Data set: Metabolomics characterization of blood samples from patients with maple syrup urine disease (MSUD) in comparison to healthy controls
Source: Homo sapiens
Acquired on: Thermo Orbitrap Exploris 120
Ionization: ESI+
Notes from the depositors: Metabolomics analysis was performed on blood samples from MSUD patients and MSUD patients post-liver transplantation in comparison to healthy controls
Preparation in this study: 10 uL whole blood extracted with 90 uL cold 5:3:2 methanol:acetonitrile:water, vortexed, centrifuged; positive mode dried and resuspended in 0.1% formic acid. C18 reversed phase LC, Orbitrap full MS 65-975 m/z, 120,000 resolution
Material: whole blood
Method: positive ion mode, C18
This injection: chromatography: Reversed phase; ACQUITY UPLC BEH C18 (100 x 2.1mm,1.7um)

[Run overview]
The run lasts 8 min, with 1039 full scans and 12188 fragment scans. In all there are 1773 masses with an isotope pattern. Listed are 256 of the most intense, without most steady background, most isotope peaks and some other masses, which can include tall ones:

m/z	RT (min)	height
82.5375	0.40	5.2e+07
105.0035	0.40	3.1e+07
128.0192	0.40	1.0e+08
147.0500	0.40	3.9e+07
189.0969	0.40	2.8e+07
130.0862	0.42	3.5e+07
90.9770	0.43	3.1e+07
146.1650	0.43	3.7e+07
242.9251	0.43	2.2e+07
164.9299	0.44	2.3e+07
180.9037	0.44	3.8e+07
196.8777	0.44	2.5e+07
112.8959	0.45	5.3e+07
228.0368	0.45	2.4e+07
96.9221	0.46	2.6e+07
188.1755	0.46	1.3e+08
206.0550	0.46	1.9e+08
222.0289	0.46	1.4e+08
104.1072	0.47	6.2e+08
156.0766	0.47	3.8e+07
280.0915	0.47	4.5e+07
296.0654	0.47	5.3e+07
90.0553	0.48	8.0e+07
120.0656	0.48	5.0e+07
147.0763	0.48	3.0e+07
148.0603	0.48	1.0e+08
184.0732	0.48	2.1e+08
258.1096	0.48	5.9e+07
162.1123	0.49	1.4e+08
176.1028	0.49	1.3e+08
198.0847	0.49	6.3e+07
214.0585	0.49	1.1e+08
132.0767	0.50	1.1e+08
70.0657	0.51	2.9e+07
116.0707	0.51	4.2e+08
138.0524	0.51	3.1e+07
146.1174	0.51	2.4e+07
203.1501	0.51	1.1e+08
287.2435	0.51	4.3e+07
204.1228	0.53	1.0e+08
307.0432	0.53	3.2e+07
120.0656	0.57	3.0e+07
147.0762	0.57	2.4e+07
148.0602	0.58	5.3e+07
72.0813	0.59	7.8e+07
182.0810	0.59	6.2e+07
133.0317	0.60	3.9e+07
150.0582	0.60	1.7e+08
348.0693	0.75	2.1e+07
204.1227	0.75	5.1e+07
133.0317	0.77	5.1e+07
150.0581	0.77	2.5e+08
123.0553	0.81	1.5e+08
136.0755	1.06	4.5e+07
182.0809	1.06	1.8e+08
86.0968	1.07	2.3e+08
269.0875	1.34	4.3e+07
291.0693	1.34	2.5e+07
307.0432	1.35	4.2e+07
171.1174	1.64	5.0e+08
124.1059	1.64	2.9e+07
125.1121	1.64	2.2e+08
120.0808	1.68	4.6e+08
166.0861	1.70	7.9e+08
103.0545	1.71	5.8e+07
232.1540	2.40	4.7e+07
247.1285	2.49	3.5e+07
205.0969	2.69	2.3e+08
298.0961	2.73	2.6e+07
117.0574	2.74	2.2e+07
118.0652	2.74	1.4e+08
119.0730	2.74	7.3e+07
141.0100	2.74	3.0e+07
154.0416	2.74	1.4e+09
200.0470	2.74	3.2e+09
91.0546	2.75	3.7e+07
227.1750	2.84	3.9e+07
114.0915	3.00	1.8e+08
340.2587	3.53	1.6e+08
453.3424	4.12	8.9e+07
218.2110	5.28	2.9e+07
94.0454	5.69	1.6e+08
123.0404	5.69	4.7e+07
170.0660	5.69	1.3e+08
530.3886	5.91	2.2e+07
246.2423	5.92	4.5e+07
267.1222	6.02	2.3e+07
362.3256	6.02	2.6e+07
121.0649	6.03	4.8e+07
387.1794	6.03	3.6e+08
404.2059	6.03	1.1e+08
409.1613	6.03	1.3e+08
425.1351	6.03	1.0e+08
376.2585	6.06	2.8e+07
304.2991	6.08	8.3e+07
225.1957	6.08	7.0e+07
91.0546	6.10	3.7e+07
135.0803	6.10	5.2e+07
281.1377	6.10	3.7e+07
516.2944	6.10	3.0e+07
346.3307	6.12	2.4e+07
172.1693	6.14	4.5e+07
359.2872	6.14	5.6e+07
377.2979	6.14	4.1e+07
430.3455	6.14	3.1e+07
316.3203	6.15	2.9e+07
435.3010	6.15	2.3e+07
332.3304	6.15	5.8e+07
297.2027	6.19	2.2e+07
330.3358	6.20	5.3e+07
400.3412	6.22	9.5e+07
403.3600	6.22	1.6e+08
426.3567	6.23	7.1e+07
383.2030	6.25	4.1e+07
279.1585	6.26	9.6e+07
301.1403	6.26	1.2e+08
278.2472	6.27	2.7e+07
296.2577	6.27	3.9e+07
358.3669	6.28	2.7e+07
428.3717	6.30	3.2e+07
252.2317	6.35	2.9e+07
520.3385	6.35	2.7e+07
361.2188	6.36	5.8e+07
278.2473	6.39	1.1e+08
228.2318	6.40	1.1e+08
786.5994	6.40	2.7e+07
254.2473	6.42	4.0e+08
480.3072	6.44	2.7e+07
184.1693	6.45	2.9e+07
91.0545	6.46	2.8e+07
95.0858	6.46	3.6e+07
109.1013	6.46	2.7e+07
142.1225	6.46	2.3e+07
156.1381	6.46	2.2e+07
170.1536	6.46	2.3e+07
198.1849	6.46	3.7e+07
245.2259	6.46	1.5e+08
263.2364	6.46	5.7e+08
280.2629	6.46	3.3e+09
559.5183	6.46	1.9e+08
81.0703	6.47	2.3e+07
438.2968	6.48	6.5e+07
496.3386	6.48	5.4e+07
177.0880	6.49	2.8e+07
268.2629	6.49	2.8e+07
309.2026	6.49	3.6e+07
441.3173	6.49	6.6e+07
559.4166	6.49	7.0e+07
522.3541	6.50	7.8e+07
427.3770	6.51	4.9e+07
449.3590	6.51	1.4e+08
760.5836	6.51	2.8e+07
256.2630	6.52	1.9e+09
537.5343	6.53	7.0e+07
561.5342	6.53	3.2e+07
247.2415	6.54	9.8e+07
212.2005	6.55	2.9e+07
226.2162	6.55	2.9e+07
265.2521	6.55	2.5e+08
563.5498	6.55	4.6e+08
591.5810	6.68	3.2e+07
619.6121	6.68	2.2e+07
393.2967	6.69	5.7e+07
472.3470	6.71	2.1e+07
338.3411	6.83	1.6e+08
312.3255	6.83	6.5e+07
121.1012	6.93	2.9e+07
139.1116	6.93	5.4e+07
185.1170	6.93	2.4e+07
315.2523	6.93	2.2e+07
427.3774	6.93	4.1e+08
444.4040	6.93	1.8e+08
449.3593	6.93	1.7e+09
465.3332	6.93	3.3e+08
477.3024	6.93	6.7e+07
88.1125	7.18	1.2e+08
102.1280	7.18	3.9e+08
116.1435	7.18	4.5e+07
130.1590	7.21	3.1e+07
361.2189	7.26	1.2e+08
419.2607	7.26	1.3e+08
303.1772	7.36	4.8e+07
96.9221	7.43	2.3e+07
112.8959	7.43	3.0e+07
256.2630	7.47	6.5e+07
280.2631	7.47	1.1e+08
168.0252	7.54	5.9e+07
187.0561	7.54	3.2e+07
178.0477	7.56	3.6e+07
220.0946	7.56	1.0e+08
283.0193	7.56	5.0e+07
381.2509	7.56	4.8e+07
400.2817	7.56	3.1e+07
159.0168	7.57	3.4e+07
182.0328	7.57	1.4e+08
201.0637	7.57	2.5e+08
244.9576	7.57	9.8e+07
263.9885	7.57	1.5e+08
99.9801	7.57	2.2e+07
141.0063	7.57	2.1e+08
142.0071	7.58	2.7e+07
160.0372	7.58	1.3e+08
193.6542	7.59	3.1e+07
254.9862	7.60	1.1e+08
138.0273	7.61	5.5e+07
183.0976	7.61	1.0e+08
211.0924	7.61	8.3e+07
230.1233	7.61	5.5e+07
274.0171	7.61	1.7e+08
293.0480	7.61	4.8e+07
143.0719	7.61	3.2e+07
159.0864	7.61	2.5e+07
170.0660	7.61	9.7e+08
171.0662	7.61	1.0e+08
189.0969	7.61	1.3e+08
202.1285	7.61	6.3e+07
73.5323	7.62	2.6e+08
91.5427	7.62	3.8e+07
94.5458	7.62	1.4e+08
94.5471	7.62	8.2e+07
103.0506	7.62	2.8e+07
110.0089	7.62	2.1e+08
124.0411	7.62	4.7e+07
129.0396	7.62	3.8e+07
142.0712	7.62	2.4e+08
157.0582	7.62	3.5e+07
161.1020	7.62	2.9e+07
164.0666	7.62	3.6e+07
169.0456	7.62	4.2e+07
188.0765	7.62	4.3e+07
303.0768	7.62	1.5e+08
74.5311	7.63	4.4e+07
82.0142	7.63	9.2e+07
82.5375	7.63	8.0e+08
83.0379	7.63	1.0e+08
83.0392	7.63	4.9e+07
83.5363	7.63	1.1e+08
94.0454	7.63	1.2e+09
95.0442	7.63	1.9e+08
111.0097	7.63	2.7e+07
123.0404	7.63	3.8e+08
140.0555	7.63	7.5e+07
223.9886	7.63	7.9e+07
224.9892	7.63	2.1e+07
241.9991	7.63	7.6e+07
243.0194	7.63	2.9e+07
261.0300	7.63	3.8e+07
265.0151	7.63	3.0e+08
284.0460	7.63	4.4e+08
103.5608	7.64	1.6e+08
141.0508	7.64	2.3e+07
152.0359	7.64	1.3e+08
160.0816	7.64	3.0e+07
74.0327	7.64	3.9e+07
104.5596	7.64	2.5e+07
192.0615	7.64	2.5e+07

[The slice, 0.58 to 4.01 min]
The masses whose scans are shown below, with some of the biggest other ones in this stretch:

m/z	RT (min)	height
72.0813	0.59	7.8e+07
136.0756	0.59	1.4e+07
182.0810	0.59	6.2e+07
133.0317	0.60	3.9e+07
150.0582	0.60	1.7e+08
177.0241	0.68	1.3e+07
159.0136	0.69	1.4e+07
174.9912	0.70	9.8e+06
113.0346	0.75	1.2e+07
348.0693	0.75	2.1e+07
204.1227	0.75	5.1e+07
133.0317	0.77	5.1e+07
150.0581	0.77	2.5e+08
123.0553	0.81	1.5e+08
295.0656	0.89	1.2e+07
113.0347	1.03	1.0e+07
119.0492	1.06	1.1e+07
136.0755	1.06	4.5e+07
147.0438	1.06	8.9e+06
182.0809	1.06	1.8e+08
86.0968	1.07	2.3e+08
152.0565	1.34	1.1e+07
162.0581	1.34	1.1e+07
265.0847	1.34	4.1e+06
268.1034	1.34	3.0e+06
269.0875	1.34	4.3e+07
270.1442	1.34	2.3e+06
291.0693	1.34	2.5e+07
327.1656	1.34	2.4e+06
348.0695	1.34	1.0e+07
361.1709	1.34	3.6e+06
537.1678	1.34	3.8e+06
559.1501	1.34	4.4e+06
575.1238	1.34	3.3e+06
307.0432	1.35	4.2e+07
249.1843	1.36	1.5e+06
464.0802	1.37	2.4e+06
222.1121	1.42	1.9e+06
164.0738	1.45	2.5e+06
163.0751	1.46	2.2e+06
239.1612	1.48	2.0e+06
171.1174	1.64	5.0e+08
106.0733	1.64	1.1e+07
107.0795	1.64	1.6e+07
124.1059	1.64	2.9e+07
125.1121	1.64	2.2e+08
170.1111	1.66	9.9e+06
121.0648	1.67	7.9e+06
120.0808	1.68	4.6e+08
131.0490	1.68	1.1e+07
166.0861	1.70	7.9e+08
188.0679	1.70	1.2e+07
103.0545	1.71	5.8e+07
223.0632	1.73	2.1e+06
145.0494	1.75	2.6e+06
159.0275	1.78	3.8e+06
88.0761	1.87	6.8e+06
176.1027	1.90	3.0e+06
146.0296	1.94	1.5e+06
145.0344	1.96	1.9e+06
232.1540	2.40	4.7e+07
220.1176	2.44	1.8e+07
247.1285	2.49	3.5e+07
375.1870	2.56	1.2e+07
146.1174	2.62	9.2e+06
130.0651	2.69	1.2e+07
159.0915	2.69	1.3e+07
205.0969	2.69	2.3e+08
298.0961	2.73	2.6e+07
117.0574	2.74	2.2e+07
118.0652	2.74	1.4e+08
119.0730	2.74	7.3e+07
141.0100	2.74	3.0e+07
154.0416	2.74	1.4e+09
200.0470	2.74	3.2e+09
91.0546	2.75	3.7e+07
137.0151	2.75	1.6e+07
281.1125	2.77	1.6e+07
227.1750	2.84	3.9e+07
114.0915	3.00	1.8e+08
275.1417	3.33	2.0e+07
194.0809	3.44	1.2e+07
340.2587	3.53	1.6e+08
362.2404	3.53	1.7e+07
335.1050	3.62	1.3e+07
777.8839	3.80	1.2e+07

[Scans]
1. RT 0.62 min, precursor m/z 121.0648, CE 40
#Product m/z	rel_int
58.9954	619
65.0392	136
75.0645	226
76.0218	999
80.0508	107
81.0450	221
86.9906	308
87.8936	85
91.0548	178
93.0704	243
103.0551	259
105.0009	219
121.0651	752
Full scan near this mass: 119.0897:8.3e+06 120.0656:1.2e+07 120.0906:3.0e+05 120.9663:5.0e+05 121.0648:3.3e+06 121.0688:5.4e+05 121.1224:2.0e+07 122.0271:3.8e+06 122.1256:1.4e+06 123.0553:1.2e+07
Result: The ion is C8H9O+. A better scan would help confirm this. Some main peaks are unassigned, so the spectrum may be mixed. The spectrum may be mixed.

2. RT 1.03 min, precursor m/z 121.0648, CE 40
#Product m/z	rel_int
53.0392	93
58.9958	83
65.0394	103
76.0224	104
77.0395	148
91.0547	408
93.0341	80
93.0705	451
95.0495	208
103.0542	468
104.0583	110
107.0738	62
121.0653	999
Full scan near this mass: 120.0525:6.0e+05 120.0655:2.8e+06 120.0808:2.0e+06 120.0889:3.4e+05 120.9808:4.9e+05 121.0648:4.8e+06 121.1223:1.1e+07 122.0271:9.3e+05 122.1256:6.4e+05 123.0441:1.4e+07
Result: The ion is C8H9O+. (p = 1.00).
Annotated peaks: 121.0653 = precursor; 103.0542 = C8H7+ loss of H2O; 95.0495 = C6H7O+ loss of C2H2; 93.0705 = C7H9+ loss of CO; 93.0341 = C6H5O+ loss of C2H4; 91.0547 = C7H7+ loss of CH2O; 77.0395 = C6H5+ loss of C2H4O; 65.0394 = C5H5+ loss of C3H4O; 53.0392 = C4H5+ loss of C4H4O

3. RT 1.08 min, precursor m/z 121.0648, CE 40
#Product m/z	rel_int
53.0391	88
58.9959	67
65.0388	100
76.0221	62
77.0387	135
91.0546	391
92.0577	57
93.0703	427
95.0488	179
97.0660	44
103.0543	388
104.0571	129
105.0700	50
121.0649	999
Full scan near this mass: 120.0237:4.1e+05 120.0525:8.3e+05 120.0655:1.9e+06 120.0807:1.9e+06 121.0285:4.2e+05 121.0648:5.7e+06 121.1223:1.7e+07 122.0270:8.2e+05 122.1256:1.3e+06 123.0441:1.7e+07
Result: The ion is C8H9O+. (p = 1.00).
Annotated peaks: 121.0649 = precursor; 103.0543 = C8H7+ loss of H2O; 95.0488 = C6H7O+ loss of C2H2; 93.0703 = C7H9+ loss of CO; 91.0546 = C7H7+ loss of CH2O; 77.0387 = C6H5+ loss of C2H4O; 65.0388 = C5H5+ loss of C3H4O; 53.0391 = C4H5+ loss of C4H4O

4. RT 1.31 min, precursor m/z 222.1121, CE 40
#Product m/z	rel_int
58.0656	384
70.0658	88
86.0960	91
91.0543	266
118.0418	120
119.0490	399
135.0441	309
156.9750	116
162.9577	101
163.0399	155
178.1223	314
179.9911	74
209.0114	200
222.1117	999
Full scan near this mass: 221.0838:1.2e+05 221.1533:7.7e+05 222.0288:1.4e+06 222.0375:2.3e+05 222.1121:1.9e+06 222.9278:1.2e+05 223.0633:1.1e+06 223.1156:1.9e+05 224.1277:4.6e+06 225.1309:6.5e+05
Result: The ion is C12H16NO3+. (p = 1.00).
Chance of each structure for C12H16NO3 [M]+: C[N+](C)(C)CC(=O)c1ccc(C(=O)O)cc1 (in silico) (14%); C[N+](C)(C)C(C(=O)O)C(=O)c1ccccc1 (in silico) (3%); none of these (83%)
Annotated peaks: 222.1117 = precursor; 178.1223 = C11H16NO+ loss of CO2; 163.0399 = C9H7O3+ loss of C3H9N; 135.0441 = C8H7O2+ loss of C4H9NO; 119.0490 = C8H7O+; 118.0418 = C8H6O+•; 91.0543 = C7H7+; 86.0960 = C5H12N+; 70.0658 = C4H8N+; 58.0656 = C3H8N+

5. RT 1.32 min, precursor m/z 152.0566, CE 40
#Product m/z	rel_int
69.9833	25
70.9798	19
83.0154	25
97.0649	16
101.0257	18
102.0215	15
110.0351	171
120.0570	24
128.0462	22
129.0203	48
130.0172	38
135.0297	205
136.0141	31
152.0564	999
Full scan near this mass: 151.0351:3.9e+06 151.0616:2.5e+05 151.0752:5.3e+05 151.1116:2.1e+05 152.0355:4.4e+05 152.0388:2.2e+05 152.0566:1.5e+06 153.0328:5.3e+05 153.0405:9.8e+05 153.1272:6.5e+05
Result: The ion is C5H6N5O+. (p = 1.00).
Annotated peaks: 152.0564 = precursor; 135.0297 = C5H3N4O+ loss of NH3; 110.0351 = C4H4N3O+ loss of CH2N2

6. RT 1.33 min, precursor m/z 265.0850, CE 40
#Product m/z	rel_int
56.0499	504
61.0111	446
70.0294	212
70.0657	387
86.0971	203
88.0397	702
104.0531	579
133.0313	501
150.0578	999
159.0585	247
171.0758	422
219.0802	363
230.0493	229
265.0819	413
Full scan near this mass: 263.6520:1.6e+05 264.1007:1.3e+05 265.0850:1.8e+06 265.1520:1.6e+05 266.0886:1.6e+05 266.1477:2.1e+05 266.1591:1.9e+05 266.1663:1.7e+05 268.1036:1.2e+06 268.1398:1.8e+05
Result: C9H17N2O5S+; most likely C9H16N2O5S as [M+H]+. No structure assigned. (p = 0.99). Likely class: Carboxylic acids and derivatives.
Chance of each structure for C9H16N2O5S [M+H]+: Asp-Met, CSCCC(NC(=O)C(N)CC(=O)O)C(=O)O (47%); none of these (53%)
Annotated peaks: 230.0493 = C9H12NO4S+ loss of H2O + NH3; 219.0802 = C8H15N2O3S+ loss of CH2O2; 171.0758 = C7H11N2O3+ loss of C2H6O2S; 159.0585 = C6H11N2OS+; 150.0578 = C5H12NO2S+; 133.0313 = C5H9O2S+; 104.0531 = C4H10NS+; 88.0397 = C3H6NO2+; 86.0971 = C5H12N+; 70.0657 = C4H8N+; 70.0294 = C3H4NO+; 61.0111 = C2H5S+; 56.0499 = C3H6N+

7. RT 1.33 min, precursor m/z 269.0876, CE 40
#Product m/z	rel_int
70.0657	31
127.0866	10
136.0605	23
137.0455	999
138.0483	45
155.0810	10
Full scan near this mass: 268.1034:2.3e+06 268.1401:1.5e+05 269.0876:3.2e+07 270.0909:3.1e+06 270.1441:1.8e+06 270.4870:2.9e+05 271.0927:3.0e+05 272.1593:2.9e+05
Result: Best structure, with high confidence: Inosine, O=c1nc[nH]c2c1ncn2C1OC(CO)C(O)C1O (C10H12N4O5, [M+H]+). (p = 0.91). Likely class: Purine nucleosides.
Chance of each structure for C10H12N4O5 [M+H]+: Inosine, O=c1nc[nH]c2c1ncn2C1OC(CO)C(O)C1O (91%); none of these (9%)
Annotated peaks: 137.0455 = C5H5N4O+

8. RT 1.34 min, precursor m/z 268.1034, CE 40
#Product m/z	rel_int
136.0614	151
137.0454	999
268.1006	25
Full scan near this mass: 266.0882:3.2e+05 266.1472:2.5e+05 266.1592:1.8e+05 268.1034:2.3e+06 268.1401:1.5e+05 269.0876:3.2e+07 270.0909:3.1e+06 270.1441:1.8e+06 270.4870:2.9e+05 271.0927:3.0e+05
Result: C10H14N5O4+; most likely C10H13N5O4 as [M+H]+. No structure assigned. (p = 1.00). Likely class: Purine nucleosides.
Chance of each structure for C10H13N5O4 [M+H]+: Adenosine, Nc1ncnc2c1ncn2C1OC(CO)C(O)C1O (29%); none of these (71%)
Annotated peaks: 137.0454 = C5H5N4O+; 136.0614 = C5H6N5+

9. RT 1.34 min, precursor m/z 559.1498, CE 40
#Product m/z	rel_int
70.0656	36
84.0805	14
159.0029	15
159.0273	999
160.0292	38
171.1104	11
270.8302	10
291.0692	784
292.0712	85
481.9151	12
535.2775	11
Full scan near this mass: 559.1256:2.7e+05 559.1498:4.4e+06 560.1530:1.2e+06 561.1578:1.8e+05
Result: Appears at about the same time as scan 7, and together they fit one molecule, C10H12N4O5, as [M+H]+ there and [2M+Na]+ here. So this ion is probably C20H24N8NaO10+.

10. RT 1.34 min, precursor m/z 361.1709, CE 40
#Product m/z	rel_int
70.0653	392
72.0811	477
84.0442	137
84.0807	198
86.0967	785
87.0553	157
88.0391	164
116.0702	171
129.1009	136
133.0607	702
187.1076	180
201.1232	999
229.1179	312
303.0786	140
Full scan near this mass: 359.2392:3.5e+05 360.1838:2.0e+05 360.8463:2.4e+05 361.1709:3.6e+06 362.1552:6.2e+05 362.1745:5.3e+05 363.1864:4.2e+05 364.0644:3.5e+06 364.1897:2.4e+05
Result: C14H25N4O7+; most likely C14H24N4O7 as [M+H]+. No structure assigned. (p = 0.95).
Annotated peaks: 229.1179 = C10H17N2O4+; 201.1232 = C9H17N2O3+; 187.1076 = C8H15N2O3+; 133.0607 = C4H9N2O3+; 116.0702 = C5H10NO2+; 88.0391 = C3H6NO2+; 87.0553 = C3H7N2O+; 86.0967 = C5H12N+; 84.0807 = C5H10N+; 84.0442 = C4H6NO+; 72.0811 = C4H10N+; 70.0653 = C4H8N+

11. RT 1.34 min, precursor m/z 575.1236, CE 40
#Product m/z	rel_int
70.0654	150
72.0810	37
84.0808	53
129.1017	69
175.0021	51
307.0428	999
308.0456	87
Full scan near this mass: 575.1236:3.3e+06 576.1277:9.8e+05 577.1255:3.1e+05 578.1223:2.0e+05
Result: Appears at about the same time as scan 7, and the two masses fit one molecule, C10H12N4O5, as [M+H]+ there and [2M+K]+ here. The ion is then C20H24KN8O10+.
Annotated peaks: 129.1017 = C6H13N2O+; 84.0808 = C5H10N+; 70.0654 = C4H8N+

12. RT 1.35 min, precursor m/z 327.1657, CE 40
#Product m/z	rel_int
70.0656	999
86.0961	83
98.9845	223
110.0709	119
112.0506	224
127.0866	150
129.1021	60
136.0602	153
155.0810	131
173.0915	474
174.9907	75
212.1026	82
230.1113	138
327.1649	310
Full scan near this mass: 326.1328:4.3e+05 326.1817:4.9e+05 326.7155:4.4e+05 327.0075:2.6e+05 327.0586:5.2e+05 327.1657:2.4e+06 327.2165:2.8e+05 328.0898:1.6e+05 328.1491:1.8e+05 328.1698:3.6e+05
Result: C14H23N4O5+; most likely C14H22N4O5 as [M+H]+. No structure assigned. (p = 0.98). Likely class: Polypeptides.
Chance of each structure for C14H22N4O5 [M+H]+: O=C(O)CNC(=O)C1CCCN1C(=O)CNC(=O)C1CCCN1 (in silico) (11%); O=C(CNC(=O)C1CCCN1)NCC(=O)N1CCCC1C(=O)O (in silico) (6%); O=C(CNC(=O)C1CCCN1)OC(=O)CNC(=O)C1CCCN1 (4%); none of these (79%)
Annotated peaks: 327.1649 = precursor; 212.1026 = C9H14N3O3+; 173.0915 = C7H13N2O3+; 155.0810 = C7H11N2O2+; 136.0602 = C4H10NO4+; 129.1021 = C6H13N2O+; 127.0866 = C6H11N2O+; 112.0506 = C4H6N3O+; 110.0709 = C5H8N3+; 86.0961 = C5H12N+; 70.0656 = C4H8N+

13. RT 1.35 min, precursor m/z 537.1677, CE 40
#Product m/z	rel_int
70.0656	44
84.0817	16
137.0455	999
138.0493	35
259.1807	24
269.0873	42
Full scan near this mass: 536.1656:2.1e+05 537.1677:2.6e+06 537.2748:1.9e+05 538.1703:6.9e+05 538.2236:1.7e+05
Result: Comes out with scan 7, and the two masses fit one molecule, C10H12N4O5, as [M+H]+ there and [2M+H]+ here. So this ion is probably C20H25N8O10+.
Annotated peaks: 70.0656 = C4H8N+

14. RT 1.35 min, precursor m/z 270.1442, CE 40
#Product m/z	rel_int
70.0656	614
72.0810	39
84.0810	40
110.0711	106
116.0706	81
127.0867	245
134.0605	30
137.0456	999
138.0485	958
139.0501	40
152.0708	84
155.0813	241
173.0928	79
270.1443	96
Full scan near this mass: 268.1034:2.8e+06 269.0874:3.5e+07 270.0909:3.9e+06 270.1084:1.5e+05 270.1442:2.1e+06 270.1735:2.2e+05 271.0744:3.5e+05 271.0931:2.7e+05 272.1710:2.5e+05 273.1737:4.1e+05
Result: Tentative composition C12H20N3O4+. This spectrum alone may not be enough to confirm it. Some main peaks are unassigned, so the spectrum may be mixed. The spectrum may be mixed.

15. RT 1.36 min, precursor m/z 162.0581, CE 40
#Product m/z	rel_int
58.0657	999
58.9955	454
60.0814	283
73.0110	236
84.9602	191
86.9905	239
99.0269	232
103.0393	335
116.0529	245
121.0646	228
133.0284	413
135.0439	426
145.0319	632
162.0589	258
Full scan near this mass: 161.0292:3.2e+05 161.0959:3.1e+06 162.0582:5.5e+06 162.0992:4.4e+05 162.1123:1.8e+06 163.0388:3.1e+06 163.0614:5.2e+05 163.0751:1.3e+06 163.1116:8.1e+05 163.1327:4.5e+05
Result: Tentative composition C6H12NO2S+. (p = 0.65).
Annotated peaks: 162.0589 = precursor; 145.0319 = C6H9O2S+ loss of NH3; 116.0529 = C5H10NS+ loss of CH2O2; 99.0269 = C5H7S+ loss of CH5NO2; 86.9905 = C3H3OS+ loss of C3H9NO; 73.0110 = C3H5S+ loss of C3H7NO2; 60.0814 = C3H10N+; 58.9955 = C2H3S+; 58.0657 = C3H8N+

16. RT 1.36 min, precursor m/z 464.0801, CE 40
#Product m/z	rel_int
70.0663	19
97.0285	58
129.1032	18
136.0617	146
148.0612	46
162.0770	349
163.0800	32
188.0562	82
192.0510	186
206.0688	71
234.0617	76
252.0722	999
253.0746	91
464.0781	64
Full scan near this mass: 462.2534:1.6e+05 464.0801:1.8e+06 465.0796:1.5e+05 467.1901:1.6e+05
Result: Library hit: 2-[[9-[(2S,3S,4R,5R)-3,4-dihydroxy-5-(phosphonooxymethyl)oxolan-2-yl]purin-6-yl]amino]butanedioic acid; C14H18N5O11P; [M+H]+; O=C(O)CC(Nc1ncnc2c1ncn2C1OC(COP(=O)(O)O)C(O)C1O)C(=O)O. Class: Nucleosides, nucleotides, and analogues / Purine nucleotides.
Annotated peaks: 464.0781 = precursor; 206.0688 = C6H13N3O3P+; 136.0617 = C5H6N5+ protonated adenine; 97.0285 = C5H5O2+

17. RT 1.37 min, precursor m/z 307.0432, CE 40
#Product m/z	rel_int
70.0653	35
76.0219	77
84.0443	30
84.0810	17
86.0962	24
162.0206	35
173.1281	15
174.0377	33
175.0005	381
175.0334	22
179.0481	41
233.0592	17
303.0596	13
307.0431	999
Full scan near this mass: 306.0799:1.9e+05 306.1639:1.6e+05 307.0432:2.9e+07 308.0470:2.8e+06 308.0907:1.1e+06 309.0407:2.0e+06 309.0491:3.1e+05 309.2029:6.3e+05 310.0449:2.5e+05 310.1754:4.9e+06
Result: Comes out with scan 7, and together they fit one molecule, C10H12N4O5, as [M+H]+ there and [M+K]+ here. Likely Inosine, O=c1nc[nH]c2c1ncn2C1OC(CO)C(O)C1O (C10H12N4O5, [M+K]+). (p = 0.85). Likely class: Purine nucleosides. This ion alone may not settle the call.
Annotated peaks: 307.0431 = precursor; 175.0005 = C4H8KO5+; 84.0810 = C5H10N+; 84.0443 = C4H6NO+; 70.0653 = C4H8N+

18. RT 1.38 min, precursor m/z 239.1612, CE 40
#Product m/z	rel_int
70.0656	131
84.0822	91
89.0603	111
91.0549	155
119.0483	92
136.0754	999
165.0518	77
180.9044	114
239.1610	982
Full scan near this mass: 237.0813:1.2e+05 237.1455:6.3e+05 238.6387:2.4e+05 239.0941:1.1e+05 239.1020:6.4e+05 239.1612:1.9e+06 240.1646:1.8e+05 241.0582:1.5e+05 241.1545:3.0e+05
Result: Fragments with one fitting formula: 89.0603 C4H9O2+. No formula scored well. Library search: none.

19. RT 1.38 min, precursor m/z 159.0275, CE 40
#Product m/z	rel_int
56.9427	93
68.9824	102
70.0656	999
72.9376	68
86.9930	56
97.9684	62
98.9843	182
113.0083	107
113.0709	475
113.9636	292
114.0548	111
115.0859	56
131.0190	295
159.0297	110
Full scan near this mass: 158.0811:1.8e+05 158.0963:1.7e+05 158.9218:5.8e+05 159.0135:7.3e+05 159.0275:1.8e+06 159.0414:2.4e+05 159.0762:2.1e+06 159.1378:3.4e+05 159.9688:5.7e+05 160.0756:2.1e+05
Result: The ion is C5H4N4NaO+. May be an in-source fragment. Some main peaks are unassigned, so the spectrum may be mixed. The spectrum may be mixed.

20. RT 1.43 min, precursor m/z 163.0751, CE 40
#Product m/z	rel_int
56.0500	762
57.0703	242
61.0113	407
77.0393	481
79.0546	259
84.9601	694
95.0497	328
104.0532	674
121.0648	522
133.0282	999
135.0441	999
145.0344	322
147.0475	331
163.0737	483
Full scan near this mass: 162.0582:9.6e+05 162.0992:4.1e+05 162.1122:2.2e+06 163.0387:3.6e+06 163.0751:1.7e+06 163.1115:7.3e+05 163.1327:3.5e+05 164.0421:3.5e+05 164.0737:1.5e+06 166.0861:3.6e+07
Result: The ion is C10H11O2+. (p = 0.99).
Chance of each structure for C10H12O3 [M+H-H2O]+: Ethyl 4-methoxybenzoate, CCOC(=O)c1ccc(OC)cc1 (23%); Anisyl acetate, COc1ccc(COC(C)=O)cc1 (3%); Methyl 4-methoxyphenylacetate, COC(=O)Cc1ccc(OC)cc1 (3%); none of these (71%)
Annotated peaks: 163.0737 = precursor; 135.0441 = C8H7O2+ loss of C2H4; 133.0282 = C8H5O2+ loss of C2H6; 121.0648 = C8H9O+ loss of C2H2O; 95.0497 = C6H7O+ loss of C4H4O; 79.0546 = C6H7+ loss of C4H4O2; 77.0393 = C6H5+ loss of C4H6O2

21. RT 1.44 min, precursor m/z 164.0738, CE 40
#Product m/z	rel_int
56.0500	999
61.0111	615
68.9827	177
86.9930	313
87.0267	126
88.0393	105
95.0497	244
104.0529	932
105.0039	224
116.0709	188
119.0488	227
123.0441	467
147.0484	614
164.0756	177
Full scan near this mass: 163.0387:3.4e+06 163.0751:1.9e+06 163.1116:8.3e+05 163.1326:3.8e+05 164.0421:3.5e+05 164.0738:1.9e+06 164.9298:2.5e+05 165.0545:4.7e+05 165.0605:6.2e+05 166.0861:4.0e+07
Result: The ion is C6H14NO2S+. (p = 0.98). Likely class: Carboxylic acids and derivatives. A better scan would help confirm this.
Annotated peaks: 164.0756 = precursor; 147.0484 = C6H11O2S+ loss of NH3; 116.0709 = C5H10NO2+ loss of CH4S; 104.0529 = C4H10NS+ loss of C2H4O2; 95.0497 = C6H7O+; 88.0393 = C3H6NO2+ loss of C3H8S; 87.0267 = C4H7S+ loss of C2H7NO2; 61.0111 = C2H5S+; 56.0500 = C3H6N+

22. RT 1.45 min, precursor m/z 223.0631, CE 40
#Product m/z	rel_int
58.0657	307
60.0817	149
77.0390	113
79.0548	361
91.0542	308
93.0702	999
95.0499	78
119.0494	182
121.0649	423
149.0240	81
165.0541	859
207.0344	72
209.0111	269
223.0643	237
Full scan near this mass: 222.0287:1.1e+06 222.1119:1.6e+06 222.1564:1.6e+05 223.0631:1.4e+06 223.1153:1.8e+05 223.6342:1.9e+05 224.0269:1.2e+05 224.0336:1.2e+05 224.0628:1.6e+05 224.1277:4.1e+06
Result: Fragments with one fitting formula: 121.0649 C8H9O+, 93.0702 C7H9+, 91.0542 C7H7+, 79.0548 C6H7+, 77.0390 C6H5+, 58.0657 C3H8N+. Often a marker: 91.0542 (benzyl or tropylium); isomers are possible. No formula scored well. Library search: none.

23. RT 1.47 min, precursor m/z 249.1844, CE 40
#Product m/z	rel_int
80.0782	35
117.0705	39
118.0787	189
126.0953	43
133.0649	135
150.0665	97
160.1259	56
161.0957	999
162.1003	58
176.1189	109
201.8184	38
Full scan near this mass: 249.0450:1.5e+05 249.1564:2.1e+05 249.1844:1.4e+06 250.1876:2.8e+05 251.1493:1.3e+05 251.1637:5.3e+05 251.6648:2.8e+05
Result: C16H25O2+; most likely C16H24O2 as [M+H]+. No structure assigned. (p = 0.76).
Annotated peaks: 176.1189 = C12H16O+•; 161.0957 = C11H13O+ loss of C5H12O; 133.0649 = C9H9O+; 118.0787 = C9H10+•

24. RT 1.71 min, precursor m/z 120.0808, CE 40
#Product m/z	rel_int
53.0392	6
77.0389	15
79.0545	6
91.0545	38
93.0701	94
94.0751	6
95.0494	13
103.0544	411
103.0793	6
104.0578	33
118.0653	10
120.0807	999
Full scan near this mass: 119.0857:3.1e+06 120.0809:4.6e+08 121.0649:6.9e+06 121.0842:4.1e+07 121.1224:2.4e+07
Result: The ion is C8H10N+. May be an in-source fragment. (p = 1.00).
Annotated peaks: 120.0807 = precursor; 103.0544 = C8H7+ loss of NH3; 93.0701 = C7H9+ loss of HCN; 91.0545 = C7H7+ loss of CH3N

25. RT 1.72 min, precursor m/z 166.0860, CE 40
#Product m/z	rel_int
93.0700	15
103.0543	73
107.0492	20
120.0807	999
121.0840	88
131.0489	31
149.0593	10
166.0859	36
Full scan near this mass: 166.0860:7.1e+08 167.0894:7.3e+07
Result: The ion is C9H12NO2+. (p = 1.00). Likely class: Carboxylic acids and derivatives.
Annotated peaks: 166.0859 = precursor; 120.0807 = C8H10N+ loss of CH2O2; 103.0543 = C8H7+ loss of CH5NO2

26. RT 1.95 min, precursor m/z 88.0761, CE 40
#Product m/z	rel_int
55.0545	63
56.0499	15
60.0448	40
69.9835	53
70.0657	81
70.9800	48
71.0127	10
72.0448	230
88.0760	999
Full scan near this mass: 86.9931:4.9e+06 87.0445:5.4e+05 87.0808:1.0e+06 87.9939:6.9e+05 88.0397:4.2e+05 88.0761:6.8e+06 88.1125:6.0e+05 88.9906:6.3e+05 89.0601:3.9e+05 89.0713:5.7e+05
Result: The ion is C4H10NO+. (p = 0.92).
Chance of each structure for C4H9NO [M+H]+: Isobutyramide, CC(C)C(N)=O (34%); Dimethylacetamide, CC(=O)N(C)C (17%); Butyramide, CCCC(N)=O (13%); 2-amino-2-methylcyclopropan-1-ol, CC1(N)CC1O (4%); butanal oxime, CCCC=NO (4%); none of these (28%)
Annotated peaks: 88.0760 = precursor; 72.0448 = C3H6NO+ loss of CH4; 70.0657 = C4H8N+ loss of H2O; 60.0448 = C2H6NO+ loss of C2H4; 56.0499 = C3H6N+ loss of CH4O

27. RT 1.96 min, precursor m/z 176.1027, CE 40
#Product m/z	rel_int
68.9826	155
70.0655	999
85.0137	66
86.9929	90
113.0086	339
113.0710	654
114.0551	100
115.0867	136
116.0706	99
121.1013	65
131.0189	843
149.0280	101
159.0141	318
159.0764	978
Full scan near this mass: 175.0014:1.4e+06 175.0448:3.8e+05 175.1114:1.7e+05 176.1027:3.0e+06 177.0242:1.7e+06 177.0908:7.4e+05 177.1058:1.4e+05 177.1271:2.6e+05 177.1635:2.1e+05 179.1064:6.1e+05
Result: Best structure, with high confidence: Citrulline, NC(=O)NCCCC(N)C(=O)O (C6H13N3O3, [M+H]+). (p = 0.95). Likely class: Carboxylic acids and derivatives.
Chance of each structure for C6H13N3O3 [M+H]+: Citrulline, NC(=O)NCCCC(N)C(=O)O (95%); none of these (5%)
Annotated peaks: 159.0764 = C6H11N2O3+ loss of NH3; 116.0706 = C5H10NO2+ loss of CH4N2O; 115.0867 = C5H11N2O+ loss of CH3NO2; 114.0551 = C5H8NO2+ loss of CH6N2O; 113.0710 = C5H9N2O+ loss of CH5NO2; 70.0655 = C4H8N+

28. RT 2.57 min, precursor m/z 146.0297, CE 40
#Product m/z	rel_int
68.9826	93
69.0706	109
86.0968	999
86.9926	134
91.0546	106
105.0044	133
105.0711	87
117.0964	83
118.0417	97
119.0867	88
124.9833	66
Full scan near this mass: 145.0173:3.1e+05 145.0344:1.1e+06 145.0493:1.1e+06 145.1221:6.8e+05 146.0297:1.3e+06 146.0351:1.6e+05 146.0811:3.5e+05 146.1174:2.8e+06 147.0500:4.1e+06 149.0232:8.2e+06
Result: No formula scored well. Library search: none. The spectrum may be mixed.

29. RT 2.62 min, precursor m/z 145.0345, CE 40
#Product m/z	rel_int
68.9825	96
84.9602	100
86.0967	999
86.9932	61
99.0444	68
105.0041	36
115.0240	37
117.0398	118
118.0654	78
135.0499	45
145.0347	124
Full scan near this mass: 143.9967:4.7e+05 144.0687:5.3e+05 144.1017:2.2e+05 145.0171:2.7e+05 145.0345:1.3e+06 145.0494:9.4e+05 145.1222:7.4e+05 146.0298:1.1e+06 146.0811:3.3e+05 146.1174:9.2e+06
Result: No formula scored well. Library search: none. The spectrum may be mixed.

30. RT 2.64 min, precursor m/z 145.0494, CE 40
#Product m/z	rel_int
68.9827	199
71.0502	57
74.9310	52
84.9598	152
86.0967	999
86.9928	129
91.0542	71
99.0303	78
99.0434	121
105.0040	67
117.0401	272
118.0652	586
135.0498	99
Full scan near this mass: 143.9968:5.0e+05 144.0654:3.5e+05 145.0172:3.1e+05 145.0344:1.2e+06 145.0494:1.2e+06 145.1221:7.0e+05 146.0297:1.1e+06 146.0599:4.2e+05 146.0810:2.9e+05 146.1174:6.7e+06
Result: Fragments with one fitting formula: 91.0542 C7H7+. No formula scored well. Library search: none. The spectrum may be mixed.

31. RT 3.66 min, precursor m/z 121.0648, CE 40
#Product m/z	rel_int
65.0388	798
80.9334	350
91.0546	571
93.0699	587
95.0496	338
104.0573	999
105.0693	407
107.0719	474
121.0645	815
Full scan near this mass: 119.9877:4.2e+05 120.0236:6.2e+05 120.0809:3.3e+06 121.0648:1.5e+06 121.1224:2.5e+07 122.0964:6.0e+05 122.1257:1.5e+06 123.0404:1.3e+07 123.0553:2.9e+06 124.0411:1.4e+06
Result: The ion is C8H9O+. (p = 0.99) The spectrum may be mixed.
Annotated peaks: 121.0645 = precursor; 95.0496 = C6H7O+ loss of C2H2; 93.0699 = C7H9+ loss of CO; 91.0546 = C7H7+ loss of CH2O; 65.0388 = C5H5+ loss of C3H4O

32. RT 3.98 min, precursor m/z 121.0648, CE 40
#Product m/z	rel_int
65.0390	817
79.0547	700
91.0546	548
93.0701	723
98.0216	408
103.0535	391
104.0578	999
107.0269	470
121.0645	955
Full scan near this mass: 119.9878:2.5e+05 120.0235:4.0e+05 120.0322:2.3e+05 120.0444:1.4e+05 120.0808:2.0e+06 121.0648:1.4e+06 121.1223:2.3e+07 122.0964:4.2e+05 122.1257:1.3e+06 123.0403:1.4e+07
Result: The ion is C8H9O+. (p = 0.99) The spectrum may be mixed.
Annotated peaks: 121.0645 = precursor; 103.0535 = C8H7+ loss of H2O; 93.0701 = C7H9+ loss of CO; 91.0546 = C7H7+ loss of CH2O; 79.0547 = C6H7+ loss of C2H2O; 65.0390 = C5H5+ loss of C3H4O

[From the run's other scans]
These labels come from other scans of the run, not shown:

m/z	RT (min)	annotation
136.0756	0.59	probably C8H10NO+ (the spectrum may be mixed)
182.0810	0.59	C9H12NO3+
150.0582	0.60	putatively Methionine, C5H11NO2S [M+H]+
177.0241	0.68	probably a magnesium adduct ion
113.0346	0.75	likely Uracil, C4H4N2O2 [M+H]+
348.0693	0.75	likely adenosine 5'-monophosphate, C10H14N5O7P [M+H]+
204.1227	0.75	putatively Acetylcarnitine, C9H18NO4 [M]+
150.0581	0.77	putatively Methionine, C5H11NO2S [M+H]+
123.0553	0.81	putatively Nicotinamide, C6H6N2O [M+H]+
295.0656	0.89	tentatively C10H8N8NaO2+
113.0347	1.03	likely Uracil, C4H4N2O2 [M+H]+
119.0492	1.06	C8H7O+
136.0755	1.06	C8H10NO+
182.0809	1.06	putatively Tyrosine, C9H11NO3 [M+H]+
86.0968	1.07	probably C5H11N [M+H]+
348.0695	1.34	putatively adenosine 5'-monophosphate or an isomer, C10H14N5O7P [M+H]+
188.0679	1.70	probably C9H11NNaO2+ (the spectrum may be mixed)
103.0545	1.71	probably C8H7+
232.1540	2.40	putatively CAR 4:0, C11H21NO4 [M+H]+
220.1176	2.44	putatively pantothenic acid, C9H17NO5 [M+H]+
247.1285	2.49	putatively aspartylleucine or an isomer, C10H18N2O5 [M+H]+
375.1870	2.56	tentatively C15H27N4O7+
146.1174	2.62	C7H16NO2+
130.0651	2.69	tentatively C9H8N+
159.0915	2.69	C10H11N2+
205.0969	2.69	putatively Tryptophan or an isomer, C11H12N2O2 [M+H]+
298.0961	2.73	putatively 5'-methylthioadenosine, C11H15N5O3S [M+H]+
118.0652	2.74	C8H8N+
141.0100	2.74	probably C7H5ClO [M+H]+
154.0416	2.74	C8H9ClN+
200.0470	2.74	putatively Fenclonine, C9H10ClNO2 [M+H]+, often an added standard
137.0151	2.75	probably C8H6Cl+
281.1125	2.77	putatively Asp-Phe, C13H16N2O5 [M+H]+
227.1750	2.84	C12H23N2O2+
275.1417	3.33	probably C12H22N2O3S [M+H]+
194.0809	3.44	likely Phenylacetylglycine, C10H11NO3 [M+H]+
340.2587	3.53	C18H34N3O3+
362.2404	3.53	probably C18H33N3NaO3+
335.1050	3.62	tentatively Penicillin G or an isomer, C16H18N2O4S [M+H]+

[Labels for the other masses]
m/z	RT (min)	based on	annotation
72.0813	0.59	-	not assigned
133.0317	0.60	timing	probably [M+H-NH3]+ of the molecule that gives 150.0582 (putatively Methionine)
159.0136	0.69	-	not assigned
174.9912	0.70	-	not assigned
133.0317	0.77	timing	probably [M+H-NH3]+ of the molecule that gives 150.0581 (putatively Methionine)
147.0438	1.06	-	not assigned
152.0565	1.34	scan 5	C5H6N5O+
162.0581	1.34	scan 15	tentatively C6H12NO2S+
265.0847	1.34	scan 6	probably C9H16N2O5S [M+H]+
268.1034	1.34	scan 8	probably C10H13N5O4 [M+H]+
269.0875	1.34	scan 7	Inosine, C10H12N4O5 [M+H]+
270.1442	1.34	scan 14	tentatively C12H20N3O4+ (the spectrum may be mixed)
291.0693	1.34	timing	probably [M+Na]+ of the molecule that gives 269.0875 (Inosine)
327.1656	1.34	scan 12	probably C14H22N4O5 [M+H]+
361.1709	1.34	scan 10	probably C14H24N4O7 [M+H]+
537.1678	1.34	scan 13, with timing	probably [2M+H]+ of the molecule that gives 269.0875 (Inosine)
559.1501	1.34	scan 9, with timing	probably [2M+Na]+ of the molecule that gives 269.0875 (Inosine)
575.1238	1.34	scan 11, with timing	probably [2M+K]+ of the molecule that gives 269.0875 (Inosine)
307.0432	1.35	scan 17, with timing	probably [M+K]+ of the molecule that gives 269.0875 (Inosine)
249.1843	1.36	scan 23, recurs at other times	probably C16H24O2 [M+H]+ (perhaps background, or a peak's tail)
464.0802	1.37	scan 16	putatively 2-[[9-[(2S,3S,4R,5R)-3,4-dihydroxy-5-(phosphonooxymethyl)oxolan-2-yl]purin-6-yl]amino]butanedioic acid, C14H18N5O11P [M+H]+
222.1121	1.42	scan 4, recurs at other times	C12H16NO3+ (perhaps background, or a peak's tail)
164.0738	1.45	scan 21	probably C6H14NO2S+
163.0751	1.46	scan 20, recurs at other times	C10H11O2+ (perhaps background, or a peak's tail)
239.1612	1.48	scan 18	not assigned
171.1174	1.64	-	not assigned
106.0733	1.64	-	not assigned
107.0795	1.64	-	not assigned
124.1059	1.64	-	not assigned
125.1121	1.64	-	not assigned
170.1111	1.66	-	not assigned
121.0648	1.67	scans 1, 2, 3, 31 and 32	probably C8H9O+ (the spectrum may be mixed)
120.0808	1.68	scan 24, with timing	C8H10N+, probably an in-source fragment of the molecule that gives 166.0861 (C9H12NO2+)
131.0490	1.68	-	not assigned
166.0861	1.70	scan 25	C9H12NO2+
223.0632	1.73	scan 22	not assigned
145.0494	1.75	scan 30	not assigned
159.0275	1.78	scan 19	probably C5H4N4NaO+ (the spectrum may be mixed)
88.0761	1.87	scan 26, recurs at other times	C4H10NO+ (perhaps background, or a peak's tail)
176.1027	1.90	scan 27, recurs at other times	Citrulline, C6H13N3O3 [M+H]+ (perhaps background, or a peak's tail)
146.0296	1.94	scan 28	not assigned
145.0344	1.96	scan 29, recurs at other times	not assigned (perhaps background, or a peak's tail)
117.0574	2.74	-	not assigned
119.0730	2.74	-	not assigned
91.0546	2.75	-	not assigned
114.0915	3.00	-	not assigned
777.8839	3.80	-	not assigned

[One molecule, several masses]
- At 0.60 min, 2 masses probably come from one molecule, putatively Methionine (C5H11NO2S): 150.0582 [M+H]+ and 133.0317 [M+H-NH3]+.
- At 0.77 min, 2 masses probably come from one molecule, putatively Methionine (C5H11NO2S): 150.0581 [M+H]+ and 133.0317 [M+H-NH3]+.
- At 1.34 min, 6 masses probably come from one molecule, Inosine (C10H12N4O5): 269.0875 [M+H]+, 291.0693 [M+Na]+, 307.0432 [M+K]+, 537.1678 [2M+H]+, 559.1501 [2M+Na]+ and 575.1238 [2M+K]+.